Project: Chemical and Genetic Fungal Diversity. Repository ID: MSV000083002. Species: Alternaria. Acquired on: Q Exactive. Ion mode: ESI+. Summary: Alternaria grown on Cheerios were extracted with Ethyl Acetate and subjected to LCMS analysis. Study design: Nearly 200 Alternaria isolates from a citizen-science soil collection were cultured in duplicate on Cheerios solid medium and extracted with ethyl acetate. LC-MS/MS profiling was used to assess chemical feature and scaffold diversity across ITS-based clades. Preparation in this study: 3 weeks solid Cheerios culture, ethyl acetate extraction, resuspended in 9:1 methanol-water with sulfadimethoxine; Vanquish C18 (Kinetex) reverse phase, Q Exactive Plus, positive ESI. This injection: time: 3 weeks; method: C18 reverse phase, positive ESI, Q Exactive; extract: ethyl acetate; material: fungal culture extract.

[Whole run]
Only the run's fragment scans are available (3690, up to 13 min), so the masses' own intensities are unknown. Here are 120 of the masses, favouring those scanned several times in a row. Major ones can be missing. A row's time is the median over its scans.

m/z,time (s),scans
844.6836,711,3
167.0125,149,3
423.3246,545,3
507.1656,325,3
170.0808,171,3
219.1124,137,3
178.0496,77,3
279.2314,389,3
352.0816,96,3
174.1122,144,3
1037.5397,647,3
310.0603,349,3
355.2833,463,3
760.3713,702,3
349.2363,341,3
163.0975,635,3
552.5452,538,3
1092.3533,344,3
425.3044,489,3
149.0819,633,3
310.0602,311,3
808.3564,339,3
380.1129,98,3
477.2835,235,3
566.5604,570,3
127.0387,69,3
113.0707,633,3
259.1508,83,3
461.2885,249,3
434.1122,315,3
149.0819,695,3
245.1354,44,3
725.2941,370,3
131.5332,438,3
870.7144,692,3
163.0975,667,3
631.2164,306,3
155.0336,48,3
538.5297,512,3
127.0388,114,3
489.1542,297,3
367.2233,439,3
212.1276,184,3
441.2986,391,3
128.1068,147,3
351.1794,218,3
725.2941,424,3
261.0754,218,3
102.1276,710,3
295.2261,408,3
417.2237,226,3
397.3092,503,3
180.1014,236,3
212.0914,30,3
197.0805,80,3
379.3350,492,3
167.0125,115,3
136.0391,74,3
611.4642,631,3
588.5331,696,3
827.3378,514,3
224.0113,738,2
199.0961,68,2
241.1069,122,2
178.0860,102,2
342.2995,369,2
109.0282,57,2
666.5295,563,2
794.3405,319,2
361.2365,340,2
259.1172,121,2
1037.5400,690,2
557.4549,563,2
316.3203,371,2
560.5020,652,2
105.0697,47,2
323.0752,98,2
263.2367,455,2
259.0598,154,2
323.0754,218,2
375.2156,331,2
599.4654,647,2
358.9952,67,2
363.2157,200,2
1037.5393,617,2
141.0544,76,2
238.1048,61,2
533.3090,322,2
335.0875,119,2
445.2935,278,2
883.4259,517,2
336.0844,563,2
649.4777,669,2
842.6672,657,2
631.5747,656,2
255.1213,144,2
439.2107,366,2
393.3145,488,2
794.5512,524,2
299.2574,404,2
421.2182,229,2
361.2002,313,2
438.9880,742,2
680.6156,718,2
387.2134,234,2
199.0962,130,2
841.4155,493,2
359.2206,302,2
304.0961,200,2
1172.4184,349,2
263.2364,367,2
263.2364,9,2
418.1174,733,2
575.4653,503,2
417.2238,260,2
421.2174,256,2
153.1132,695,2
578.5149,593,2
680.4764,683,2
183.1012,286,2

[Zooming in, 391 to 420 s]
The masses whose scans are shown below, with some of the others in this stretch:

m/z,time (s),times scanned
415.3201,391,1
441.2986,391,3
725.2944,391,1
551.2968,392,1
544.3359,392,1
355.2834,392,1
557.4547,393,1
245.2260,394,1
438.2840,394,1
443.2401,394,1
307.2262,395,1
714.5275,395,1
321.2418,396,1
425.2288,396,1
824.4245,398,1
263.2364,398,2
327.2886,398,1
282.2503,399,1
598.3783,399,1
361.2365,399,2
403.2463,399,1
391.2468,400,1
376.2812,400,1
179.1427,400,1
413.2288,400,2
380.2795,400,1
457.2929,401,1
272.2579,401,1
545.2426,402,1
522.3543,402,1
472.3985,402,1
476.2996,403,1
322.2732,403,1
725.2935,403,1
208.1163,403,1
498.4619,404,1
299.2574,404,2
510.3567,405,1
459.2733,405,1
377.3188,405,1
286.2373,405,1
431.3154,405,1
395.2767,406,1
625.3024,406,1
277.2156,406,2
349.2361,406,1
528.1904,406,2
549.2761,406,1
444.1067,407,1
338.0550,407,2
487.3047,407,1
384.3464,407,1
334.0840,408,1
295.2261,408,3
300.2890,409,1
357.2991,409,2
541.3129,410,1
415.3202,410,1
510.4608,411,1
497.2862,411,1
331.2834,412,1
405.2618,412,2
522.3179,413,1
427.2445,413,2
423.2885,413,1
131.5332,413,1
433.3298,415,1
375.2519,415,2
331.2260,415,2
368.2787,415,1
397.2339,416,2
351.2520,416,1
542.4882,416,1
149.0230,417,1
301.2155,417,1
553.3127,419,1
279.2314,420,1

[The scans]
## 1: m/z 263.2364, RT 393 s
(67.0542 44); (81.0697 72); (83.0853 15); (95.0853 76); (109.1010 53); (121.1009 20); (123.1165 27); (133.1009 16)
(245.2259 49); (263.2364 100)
Composition C18H31O+; not identified further. Likely class: Fatty Acyls.
Peaks:
- 67.0542 C5H7+
- 81.0697 C6H9+
- 83.0853 C6H11+
- 95.0853 C7H11+
- 109.1010 C8H13+
- 123.1165 C9H15+
- 133.1009 C10H13+
- 245.2259 C18H29+
- 263.2364 C18H31O+ precursor

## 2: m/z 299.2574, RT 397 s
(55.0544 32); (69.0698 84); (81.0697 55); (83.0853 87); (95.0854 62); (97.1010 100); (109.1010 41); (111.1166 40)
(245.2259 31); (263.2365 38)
Composition C18H35O3+; not identified further.
Peaks:
- 55.0544 C4H7+
- 69.0698 C5H9+
- 81.0697 C6H9+
- 83.0853 C6H11+
- 95.0854 C7H11+
- 97.1010 C7H13+
- 109.1010 C8H13+
- 111.1166 C8H15+
- 245.2259 C18H29+
- 263.2365 C18H31O+

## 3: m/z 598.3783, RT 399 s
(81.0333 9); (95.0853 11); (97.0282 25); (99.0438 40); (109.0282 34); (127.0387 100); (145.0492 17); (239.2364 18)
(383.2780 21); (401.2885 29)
Tentatively alpha,alpha'-Trehalose 6-palmitate, CCCCCCCCCCCCCCCC(=O)OCC1OC(OC2OC(CO)C(O)C(O)C2O)C(O)C(O)C1O or a related isomer (C28H52O12, [M+NH4]+).
Peaks:
- 81.0333 C5H5O+
- 95.0853 C7H11+
- 97.0282 C5H5O2+
- 99.0438 C5H7O2+
- 109.0282 C6H5O2+
- 127.0387 C6H7O3+
- 145.0492 C6H9O4+
- 239.2364 C16H31O+
- 401.2885 C22H41O6+

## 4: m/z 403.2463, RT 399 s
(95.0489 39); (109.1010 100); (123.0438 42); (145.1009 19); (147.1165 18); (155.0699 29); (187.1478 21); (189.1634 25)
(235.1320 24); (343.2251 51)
Likely formula C24H34O5 ([M+H]+, ion C24H35O5+). Likely class: Prenol lipids.
Peaks:
- 95.0489 C6H7O+
- 109.1010 C8H13+
- 123.0438 C7H7O2+
- 145.1009 C11H13+
- 147.1165 C11H15+
- 155.0699 C8H11O3+
- 187.1478 C14H19+
- 189.1634 C14H21+
- 235.1320 C14H19O3+
- 343.2251 C22H31O3+

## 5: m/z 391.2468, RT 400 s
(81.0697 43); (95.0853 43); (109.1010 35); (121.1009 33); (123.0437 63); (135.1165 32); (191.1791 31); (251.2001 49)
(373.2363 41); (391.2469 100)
Composition C23H35O5+; not identified further. Likely class: Prenol lipids.
Peaks:
- 81.0697 C6H9+
- 95.0853 C7H11+
- 109.1010 C8H13+
- 123.0437 C7H7O2+
- 135.1165 C10H15+
- 191.1791 C14H23+
- 251.2001 C16H27O2+
- 373.2363 C23H33O4+
- 391.2469 C23H35O5+ precursor

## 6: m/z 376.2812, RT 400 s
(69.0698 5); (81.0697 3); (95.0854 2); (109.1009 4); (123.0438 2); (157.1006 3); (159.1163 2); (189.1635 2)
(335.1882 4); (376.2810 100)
Fragments with one fitting formula: 159.1163 C12H15+, 157.1006 C12H13+, 123.0438 C7H7O2+, 109.1009 C8H13+, 95.0854 C7H11+, 81.0697 C6H9+, 69.0698 C5H9+.

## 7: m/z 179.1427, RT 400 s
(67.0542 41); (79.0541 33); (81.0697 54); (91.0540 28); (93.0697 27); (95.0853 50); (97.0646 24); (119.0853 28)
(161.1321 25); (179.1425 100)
Composition C12H19O+; not identified further.
Peaks:
- 67.0542 C5H7+
- 79.0541 C6H7+
- 81.0697 C6H9+
- 91.0540 C7H7+
- 93.0697 C7H9+
- 95.0853 C7H11+
- 97.0646 C6H9O+
- 119.0853 C9H11+
- 161.1321 C12H17+
- 179.1425 C12H19O+ precursor

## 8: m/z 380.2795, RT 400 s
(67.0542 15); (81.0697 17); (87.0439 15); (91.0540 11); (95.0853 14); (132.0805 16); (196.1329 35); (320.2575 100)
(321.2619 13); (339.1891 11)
Likely formula C22H37NO4 ([M+H]+, ion C22H38NO4+).
Peaks:
- 67.0542 C5H7+
- 81.0697 C6H9+
- 87.0439 C4H7O2+
- 91.0540 C7H7+
- 95.0853 C7H11+
- 132.0805 C9H10N+
- 196.1329 C11H18NO2+
- 320.2575 C20H34NO2+
Candidates for C22H37NO4 [M+H]+, with the chance of each:
- 13% CCCCCC=CC=CC(=O)CCCCCCCC(=O)NCCOC(C)=O (in silico)
- 87% not listed

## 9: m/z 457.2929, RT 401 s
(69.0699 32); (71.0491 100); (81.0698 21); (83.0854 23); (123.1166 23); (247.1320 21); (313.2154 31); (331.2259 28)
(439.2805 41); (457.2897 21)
Ion formula probably C28H41O5+.
Peaks:
- 69.0699 C5H9+
- 71.0491 C4H7O+
- 81.0698 C6H9+
- 83.0854 C6H11+
- 123.1166 C9H15+
- 247.1320 C15H19O3+
- 313.2154 C21H29O2+
- 331.2259 C21H31O3+
- 457.2897 C28H41O5+ precursor

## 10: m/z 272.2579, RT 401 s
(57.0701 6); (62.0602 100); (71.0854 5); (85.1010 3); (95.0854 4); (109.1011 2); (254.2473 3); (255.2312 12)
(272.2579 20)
C16H33NO2, seen as [M+H]+. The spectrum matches Myristoyl Ethanolamide, CCCCCCCCCCCCCC(=O)NCCO (MSI level 2). The spectrum does not place double bonds or branches. Compound class: Organonitrogen compounds.
Peaks:
- 57.0701 C4H9+
- 62.0602 C2H8NO+
- 71.0854 C5H11+
- 85.1010 C6H13+
- 95.0854 C7H11+
- 254.2473 C16H32NO+
- 272.2579 C16H34NO2+ precursor

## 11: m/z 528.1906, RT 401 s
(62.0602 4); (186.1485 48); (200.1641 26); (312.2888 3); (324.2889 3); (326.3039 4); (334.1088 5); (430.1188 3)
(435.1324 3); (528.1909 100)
Ion formula probably C29H24FN7NaO+. A better scan would help confirm this.

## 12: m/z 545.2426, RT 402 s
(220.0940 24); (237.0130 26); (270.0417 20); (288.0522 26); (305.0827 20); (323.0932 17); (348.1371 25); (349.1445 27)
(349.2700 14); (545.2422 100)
No annotation.

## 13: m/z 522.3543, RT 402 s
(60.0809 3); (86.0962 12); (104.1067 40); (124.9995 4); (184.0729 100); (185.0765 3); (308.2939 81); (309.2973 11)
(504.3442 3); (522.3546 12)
[M+H]+ of LPC 18:1, C26H52NO7P (rule-based lipid annotation).
Peaks:
- 86.0962 C5H12N+
- 104.1067 C5H14NO+
- 184.0729 C5H15NO4P+
- 308.2939 C20H38NO+
- 522.3546 C26H53NO7P+ precursor

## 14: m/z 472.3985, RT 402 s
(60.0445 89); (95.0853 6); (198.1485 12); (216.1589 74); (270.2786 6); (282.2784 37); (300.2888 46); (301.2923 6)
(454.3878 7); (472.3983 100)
Tentatively the lipid Cer 27:1;O4 (C27H53NO5, [M+H]+).
Peaks:
- 60.0445 C2H6NO+
- 95.0853 C7H11+
- 198.1485 C11H20NO2+
- 216.1589 C11H22NO3+
- 270.2786 C17H36NO+
- 282.2784 C18H36NO+
- 300.2888 C18H38NO2+
- 454.3878 C27H52NO4+
- 472.3983 C27H54NO5+ precursor

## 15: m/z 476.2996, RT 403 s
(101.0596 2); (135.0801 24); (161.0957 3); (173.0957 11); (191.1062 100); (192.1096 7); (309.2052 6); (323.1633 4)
[M+NH4]+ of C27H38O6, probably CCCCOCCOCC(O)COc1ccc(C(C)(C)c2ccc(OCC3CO3)cc2)cc1. Likely class: Benzene and substituted derivatives.
Peaks:
- 135.0801 C9H11O+
- 173.0957 C12H13O+
- 191.1062 C12H15O2+ from *C(C)(C)c1ccc(OCC2CO2)cc1
- 309.2052 C18H29O4+ from *C(C)(C)c1ccc(OCC(O)COCCOCCCC)cc1
Candidates for C27H38O6 [M+NH4]+, with the chance of each:
- 78% CCCCOCCOCC(O)COc1ccc(C(C)(C)c2ccc(OCC3CO3)cc2)cc1
- 22% not listed

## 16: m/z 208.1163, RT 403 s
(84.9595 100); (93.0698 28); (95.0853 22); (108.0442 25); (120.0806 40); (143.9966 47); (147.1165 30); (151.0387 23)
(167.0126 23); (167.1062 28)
Fragments with one fitting formula: 147.1165 C11H15+, 120.0806 C8H10N+, 95.0853 C7H11+, 93.0698 C7H9+.

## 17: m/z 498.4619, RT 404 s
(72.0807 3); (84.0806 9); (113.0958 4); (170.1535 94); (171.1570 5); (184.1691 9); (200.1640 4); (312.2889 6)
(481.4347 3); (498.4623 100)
Ion formula probably C29H60N3O3+.
Peaks:
- 84.0806 C5H10N+
- 170.1535 C10H20NO+
- 184.1691 C11H22NO+
- 200.1640 C11H22NO2+
- 312.2889 C19H38NO2+
- 498.4623 C29H60N3O3+ precursor

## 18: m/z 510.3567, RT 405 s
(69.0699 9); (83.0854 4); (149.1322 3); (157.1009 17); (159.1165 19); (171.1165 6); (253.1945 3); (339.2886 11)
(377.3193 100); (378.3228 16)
Ion formula probably C32H48NO4+.
Peaks:
- 69.0699 C5H9+
- 157.1009 C12H13+
- 159.1165 C12H15+
- 171.1165 C13H15+
- 339.2886 C21H39O3+
- 377.3193 C28H41+

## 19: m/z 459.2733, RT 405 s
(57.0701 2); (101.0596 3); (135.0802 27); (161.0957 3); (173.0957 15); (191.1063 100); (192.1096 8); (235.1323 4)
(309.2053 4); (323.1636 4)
Comes out with scan 15, and together they fit one molecule, C27H38O6, as [M+NH4]+ there and [M+H]+ here. [M+H]+ of C27H38O6, probably CCCCOCCOCC(O)COc1ccc(C(C)(C)c2ccc(OCC3CO3)cc2)cc1. Likely class: Benzene and substituted derivatives.
Peaks:
- 135.0802 C9H11O+
- 173.0957 C12H13O+
- 191.1063 C12H15O2+ from *C(C)(C)c1ccc(OCC2CO2)cc1
- 235.1323 C14H19O3+
- 309.2053 C18H29O4+ from *C(C)(C)c1ccc(OCC(O)COCCOCCCC)cc1
Candidates for C27H38O6 [M+H]+, with the chance of each:
- 71% CCCCOCCOCC(O)COc1ccc(C(C)(C)c2ccc(OCC3CO3)cc2)cc1
- 29% not listed

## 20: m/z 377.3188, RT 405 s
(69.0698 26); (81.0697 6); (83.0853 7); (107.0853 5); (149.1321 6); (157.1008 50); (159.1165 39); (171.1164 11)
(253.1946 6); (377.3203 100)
Composition C28H41+; not identified further.
Peaks:
- 69.0698 C5H9+
- 81.0697 C6H9+
- 83.0853 C6H11+
- 107.0853 C8H11+
- 149.1321 C11H17+
- 157.1008 C12H13+
- 159.1165 C12H15+
- 171.1164 C13H15+
- 253.1946 C19H25+
- 377.3203 C28H41+ precursor
Candidates for C28H44O2 [M+H-2H2O]+, with the chance of each:
- 6% CC1=C(C=CC2=CCCC3(C)C2CCC3C(C)C=CC(C)C(C)C)CC(O)CC1O
- 5% CC(C)C(C)C=CC(C)C1CCC2C3=C(CCC21C)C1(C)CCC(O)CC1(O)C=C3 (in silico)
- 89% not listed

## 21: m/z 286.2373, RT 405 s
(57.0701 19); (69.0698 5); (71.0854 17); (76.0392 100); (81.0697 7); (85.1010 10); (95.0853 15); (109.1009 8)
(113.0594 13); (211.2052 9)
[M+H]+ of Gly-C14:0 (C16H31NO3); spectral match. CCCCCCCCCCCCCC(=O)NCC(=O)O The spectrum does not place double bonds or branches. Compound class: Organic acids and derivatives / Carboxylic acids and derivatives.
Peaks:
- 57.0701 C4H9+
- 69.0698 C5H9+
- 71.0854 C5H11+
- 76.0392 C2H6NO2+
- 81.0697 C6H9+
- 85.1010 C6H13+
- 95.0853 C7H11+
- 109.1009 C8H13+

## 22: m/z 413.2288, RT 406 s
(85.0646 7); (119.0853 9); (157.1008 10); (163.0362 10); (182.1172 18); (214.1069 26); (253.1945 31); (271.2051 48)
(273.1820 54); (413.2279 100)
Likely formula C23H34O5 ([M+Na]+, ion C23H34NaO5+).
Peaks:
- 85.0646 C5H9O+
- 119.0853 C9H11+
- 157.1008 C12H13+
- 163.0362 C7H8NaO3+
- 253.1945 C19H25+
- 271.2051 C19H27O+
- 273.1820 C16H26NaO2+
- 413.2279 C23H34NaO5+ precursor

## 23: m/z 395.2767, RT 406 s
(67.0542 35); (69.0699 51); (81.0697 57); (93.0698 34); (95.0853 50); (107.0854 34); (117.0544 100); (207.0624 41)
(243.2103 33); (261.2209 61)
Likely formula C23H38O5 ([M+H]+, ion C23H39O5+). Likely class: Glycerolipids.
Peaks:
- 67.0542 C5H7+
- 69.0699 C5H9+
- 81.0697 C6H9+
- 93.0698 C7H9+
- 95.0853 C7H11+
- 107.0854 C8H11+
- 117.0544 C5H9O3+
- 243.2103 C18H27+
- 261.2209 C18H29O+

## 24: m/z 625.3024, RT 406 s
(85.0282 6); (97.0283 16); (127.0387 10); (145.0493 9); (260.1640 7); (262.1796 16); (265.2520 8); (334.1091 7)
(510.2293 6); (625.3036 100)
Fragments with one fitting formula: 145.0493 C6H9O4+, 127.0387 C6H7O3+, 97.0283 C5H5O2+, 85.0282 C4H5O2+.

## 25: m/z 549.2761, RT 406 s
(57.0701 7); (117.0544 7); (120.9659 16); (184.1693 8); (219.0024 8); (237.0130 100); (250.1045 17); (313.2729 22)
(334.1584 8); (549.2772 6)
Fragments with one fitting formula: 117.0544 C5H9O3+, 57.0701 C4H9+.

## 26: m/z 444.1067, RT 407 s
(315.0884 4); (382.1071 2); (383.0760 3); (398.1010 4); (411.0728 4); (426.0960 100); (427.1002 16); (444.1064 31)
Likely formula C25H17NO7 ([M+H]+, ion C25H18NO7+).
Peaks:
- 398.1010 C24H16NO5+
- 426.0960 C25H16NO6+
- 444.1064 C25H18NO7+ precursor
Candidates for C25H17NO7 [M+H]+, with the chance of each:
- 35% COc1ccc2c3c(n(-c4ccc(O)c(C(=O)O)c4)c(=O)c2c1OC)-c1ccccc1C3=O
- 65% not listed

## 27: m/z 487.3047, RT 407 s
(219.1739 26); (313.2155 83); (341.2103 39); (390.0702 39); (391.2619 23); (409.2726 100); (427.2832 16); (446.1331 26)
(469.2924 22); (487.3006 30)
Likely formula C29H42O6 ([M+H]+, ion C29H43O6+).
Peaks:
- 219.1739 C15H23O+
- 313.2155 C21H29O2+
- 341.2103 C22H29O3+
- 391.2619 C27H35O2+
- 409.2726 C27H37O3+
- 427.2832 C27H39O4+
- 469.2924 C29H41O5+
- 487.3006 C29H43O6+ precursor

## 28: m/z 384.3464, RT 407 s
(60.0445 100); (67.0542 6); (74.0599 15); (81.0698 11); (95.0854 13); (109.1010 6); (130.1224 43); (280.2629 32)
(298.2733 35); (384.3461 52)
Tentatively the lipid Cer 23:1;O2 (C23H45NO3, [M+H]+).
Peaks:
- 60.0445 C2H6NO+
- 67.0542 C5H7+
- 74.0599 C3H8NO+
- 81.0698 C6H9+
- 95.0854 C7H11+
- 109.1010 C8H13+
- 130.1224 C7H16NO+
- 280.2629 C18H34NO+
- 298.2733 C18H36NO2+
- 384.3461 C23H46NO3+ precursor

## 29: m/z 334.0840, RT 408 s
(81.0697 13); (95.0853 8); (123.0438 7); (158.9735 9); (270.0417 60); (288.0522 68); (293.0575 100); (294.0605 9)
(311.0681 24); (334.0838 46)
Fragments with one fitting formula: 123.0438 C7H7O2+, 95.0853 C7H11+, 81.0697 C6H9+.

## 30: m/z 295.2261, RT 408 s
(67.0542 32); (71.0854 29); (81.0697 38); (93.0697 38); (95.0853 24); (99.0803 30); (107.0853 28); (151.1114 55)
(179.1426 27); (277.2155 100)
Tentatively the lipid FA 18:3;O (C18H30O3, [M+H]+).
Peaks:
- 67.0542 C5H7+
- 71.0854 C5H11+
- 81.0697 C6H9+
- 93.0697 C7H9+
- 95.0853 C7H11+
- 99.0803 C6H11O+
- 107.0853 C8H11+
- 151.1114 C10H15O+
- 179.1426 C12H19O+
- 277.2155 C18H29O2+

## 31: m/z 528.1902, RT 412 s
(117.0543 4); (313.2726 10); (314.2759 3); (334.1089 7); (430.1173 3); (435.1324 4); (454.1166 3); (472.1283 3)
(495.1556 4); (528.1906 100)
Ion formula probably C29H24FN7NaO+. A better scan would help confirm this.
Peaks:
- 430.1173 C23H14FN7Na+
- 454.1166 C25H14FN7Na+
- 472.1283 C25H16FN7NaO+
- 528.1906 C29H24FN7NaO+ precursor

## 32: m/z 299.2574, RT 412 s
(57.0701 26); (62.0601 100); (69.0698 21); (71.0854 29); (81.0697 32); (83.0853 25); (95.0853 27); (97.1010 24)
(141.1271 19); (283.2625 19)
Composition C18H35O3+; not identified further. Likely class: Fatty Acyls.
Peaks:
- 57.0701 C4H9+
- 69.0698 C5H9+
- 71.0854 C5H11+
- 81.0697 C6H9+
- 83.0853 C6H11+
- 95.0853 C7H11+
- 97.1010 C7H13+
- 141.1271 C9H17O+
Candidates for C18H34O3 [M+H]+, with the chance of each:
- 12% 10-Oxooctadecanoic acid, CCCCCCCCC(=O)CCCCCCCCC(=O)O
- 7% FA 18:1+1O, CCCCCCCCC1OC1CCCCCCCC(=O)O
- 81% not listed

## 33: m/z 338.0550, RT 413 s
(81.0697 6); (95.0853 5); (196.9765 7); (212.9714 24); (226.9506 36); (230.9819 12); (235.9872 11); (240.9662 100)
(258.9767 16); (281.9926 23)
Reads as inorganic or metal-containing ion.

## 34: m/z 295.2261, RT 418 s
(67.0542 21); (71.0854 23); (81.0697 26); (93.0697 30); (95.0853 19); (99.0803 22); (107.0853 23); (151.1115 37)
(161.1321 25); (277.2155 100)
Tentatively the lipid FA 18:3;O (C18H30O3, [M+H]+).
Peaks:
- 67.0542 C5H7+
- 71.0854 C5H11+
- 81.0697 C6H9+
- 93.0697 C7H9+
- 95.0853 C7H11+
- 99.0803 C6H11O+
- 107.0853 C8H11+
- 151.1115 C10H15O+
- 161.1321 C12H17+
- 277.2155 C18H29O2+

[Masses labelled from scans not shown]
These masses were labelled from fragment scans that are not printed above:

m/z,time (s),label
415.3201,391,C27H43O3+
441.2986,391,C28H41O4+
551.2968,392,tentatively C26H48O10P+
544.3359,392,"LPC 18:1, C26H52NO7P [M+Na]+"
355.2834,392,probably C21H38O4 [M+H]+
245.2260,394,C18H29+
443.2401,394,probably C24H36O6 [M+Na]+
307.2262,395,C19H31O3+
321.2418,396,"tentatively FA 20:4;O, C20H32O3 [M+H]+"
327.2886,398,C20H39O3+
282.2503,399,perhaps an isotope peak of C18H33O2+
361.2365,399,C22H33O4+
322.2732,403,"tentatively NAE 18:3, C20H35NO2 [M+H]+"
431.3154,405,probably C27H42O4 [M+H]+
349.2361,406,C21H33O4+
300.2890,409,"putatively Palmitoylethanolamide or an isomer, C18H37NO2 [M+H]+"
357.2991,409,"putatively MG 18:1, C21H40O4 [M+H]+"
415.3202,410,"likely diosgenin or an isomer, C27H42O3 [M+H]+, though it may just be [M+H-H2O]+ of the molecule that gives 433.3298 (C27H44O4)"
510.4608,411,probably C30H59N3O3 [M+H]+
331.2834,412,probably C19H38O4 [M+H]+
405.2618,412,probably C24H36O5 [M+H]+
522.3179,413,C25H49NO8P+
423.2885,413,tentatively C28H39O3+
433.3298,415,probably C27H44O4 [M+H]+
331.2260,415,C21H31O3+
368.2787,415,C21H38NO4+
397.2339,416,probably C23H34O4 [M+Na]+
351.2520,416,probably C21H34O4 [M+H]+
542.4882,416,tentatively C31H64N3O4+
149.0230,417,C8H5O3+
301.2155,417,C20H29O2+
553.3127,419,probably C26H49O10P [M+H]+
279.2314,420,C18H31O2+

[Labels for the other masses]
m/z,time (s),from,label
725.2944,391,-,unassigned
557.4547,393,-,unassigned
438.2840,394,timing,probably [M+NH4]+ of the molecule that gives 443.2401 (C24H36O6)
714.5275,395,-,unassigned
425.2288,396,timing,probably [M+Na]+ of the molecule that gives 403.2463 (C24H34O5)
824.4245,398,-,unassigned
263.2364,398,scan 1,C18H31O+
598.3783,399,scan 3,"tentatively alpha,alpha'-Trehalose 6-palmitate or an isomer, C28H52O12 [M+NH4]+"
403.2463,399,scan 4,probably C24H34O5 [M+H]+
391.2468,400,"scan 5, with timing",probably [M+H]+ of the molecule that gives 413.2288 (C23H34O5)
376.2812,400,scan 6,unassigned
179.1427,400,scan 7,C12H19O+
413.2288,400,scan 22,probably C23H34O5 [M+Na]+
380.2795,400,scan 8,probably C22H37NO4 [M+H]+
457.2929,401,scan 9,tentatively C28H41O5+
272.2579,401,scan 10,"putatively Myristoyl Ethanolamide or an isomer, C16H33NO2 [M+H]+"
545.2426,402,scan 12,unassigned
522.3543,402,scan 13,"LPC 18:1, C26H52NO7P [M+H]+"
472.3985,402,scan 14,"tentatively Cer 27:1;O4, C27H53NO5 [M+H]+"
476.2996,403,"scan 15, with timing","probably [M+NH4]+ of the molecule that gives 459.2733 (C27H38O6), usually a lab contaminant"
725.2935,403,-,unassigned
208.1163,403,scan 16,unassigned
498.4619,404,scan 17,tentatively C29H60N3O3+
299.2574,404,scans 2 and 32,C18H35O3+
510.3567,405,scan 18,tentatively C32H48NO4+
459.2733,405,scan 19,"likely CCCCOCCOCC(O)COc1ccc(C(C)(C)c2ccc(OCC3CO3)cc2)cc1, C27H38O6 [M+H]+, usually a lab contaminant"
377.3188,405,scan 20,C28H41+
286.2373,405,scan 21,"putatively Gly-C14:0 or an isomer, C16H31NO3 [M+H]+"
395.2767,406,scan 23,probably C23H38O5 [M+H]+
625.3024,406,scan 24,unassigned
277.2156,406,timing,probably [M+H-H2O]+ of the molecule that gives 295.2261 (tentatively FA 18:3;O)
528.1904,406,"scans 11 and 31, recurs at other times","tentatively C29H24FN7NaO+ (perhaps background, or a peak's tail)"
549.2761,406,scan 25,unassigned
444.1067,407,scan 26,probably C25H17NO7 [M+H]+
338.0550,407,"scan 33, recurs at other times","probably an inorganic or metal-containing ion (perhaps background, or a peak's tail)"
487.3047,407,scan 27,probably C29H42O6 [M+H]+
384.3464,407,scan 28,"tentatively Cer 23:1;O2, C23H45NO3 [M+H]+"
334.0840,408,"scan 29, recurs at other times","unassigned (perhaps background, or a peak's tail)"
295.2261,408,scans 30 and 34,"tentatively FA 18:3;O, C18H30O3 [M+H]+"
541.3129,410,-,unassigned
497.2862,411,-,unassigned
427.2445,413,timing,probably [M+Na]+ of the molecule that gives 405.2618 (C24H36O5)
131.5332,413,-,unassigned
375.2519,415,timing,probably [M+H]+ of the molecule that gives 397.2339 (C23H34O4)

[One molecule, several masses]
- At 394 s, 2 masses probably come from one molecule, C24H36O6: 443.2401 [M+Na]+ and 438.2840 [M+NH4]+.
- At 399 s, 2 masses probably come from one molecule, C24H34O5: 403.2463 [M+H]+ and 425.2288 [M+Na]+.
- At 400 s, 2 masses probably come from one molecule, C23H34O5: 413.2288 [M+Na]+ and 391.2468 [M+H]+.
- At 405 s, 2 masses probably come from one molecule, likely CCCCOCCOCC(O)COc1ccc(C(C)(C)c2ccc(OCC3CO3)cc2)cc1 (C27H38O6), usually a lab contaminant: 459.2733 [M+H]+ and 476.2996 [M+NH4]+.
- At 408 s, 2 masses probably come from one molecule, tentatively FA 18:3;O (C18H30O3): 295.2261 [M+H]+ and 277.2156 [M+H-H2O]+.
- At 412 s, 2 masses probably come from one molecule, C24H36O5: 405.2618 [M+H]+ and 427.2445 [M+Na]+.
- At 416 s, 2 masses probably come from one molecule, C23H34O4: 397.2339 [M+Na]+ and 375.2519 [M+H]+.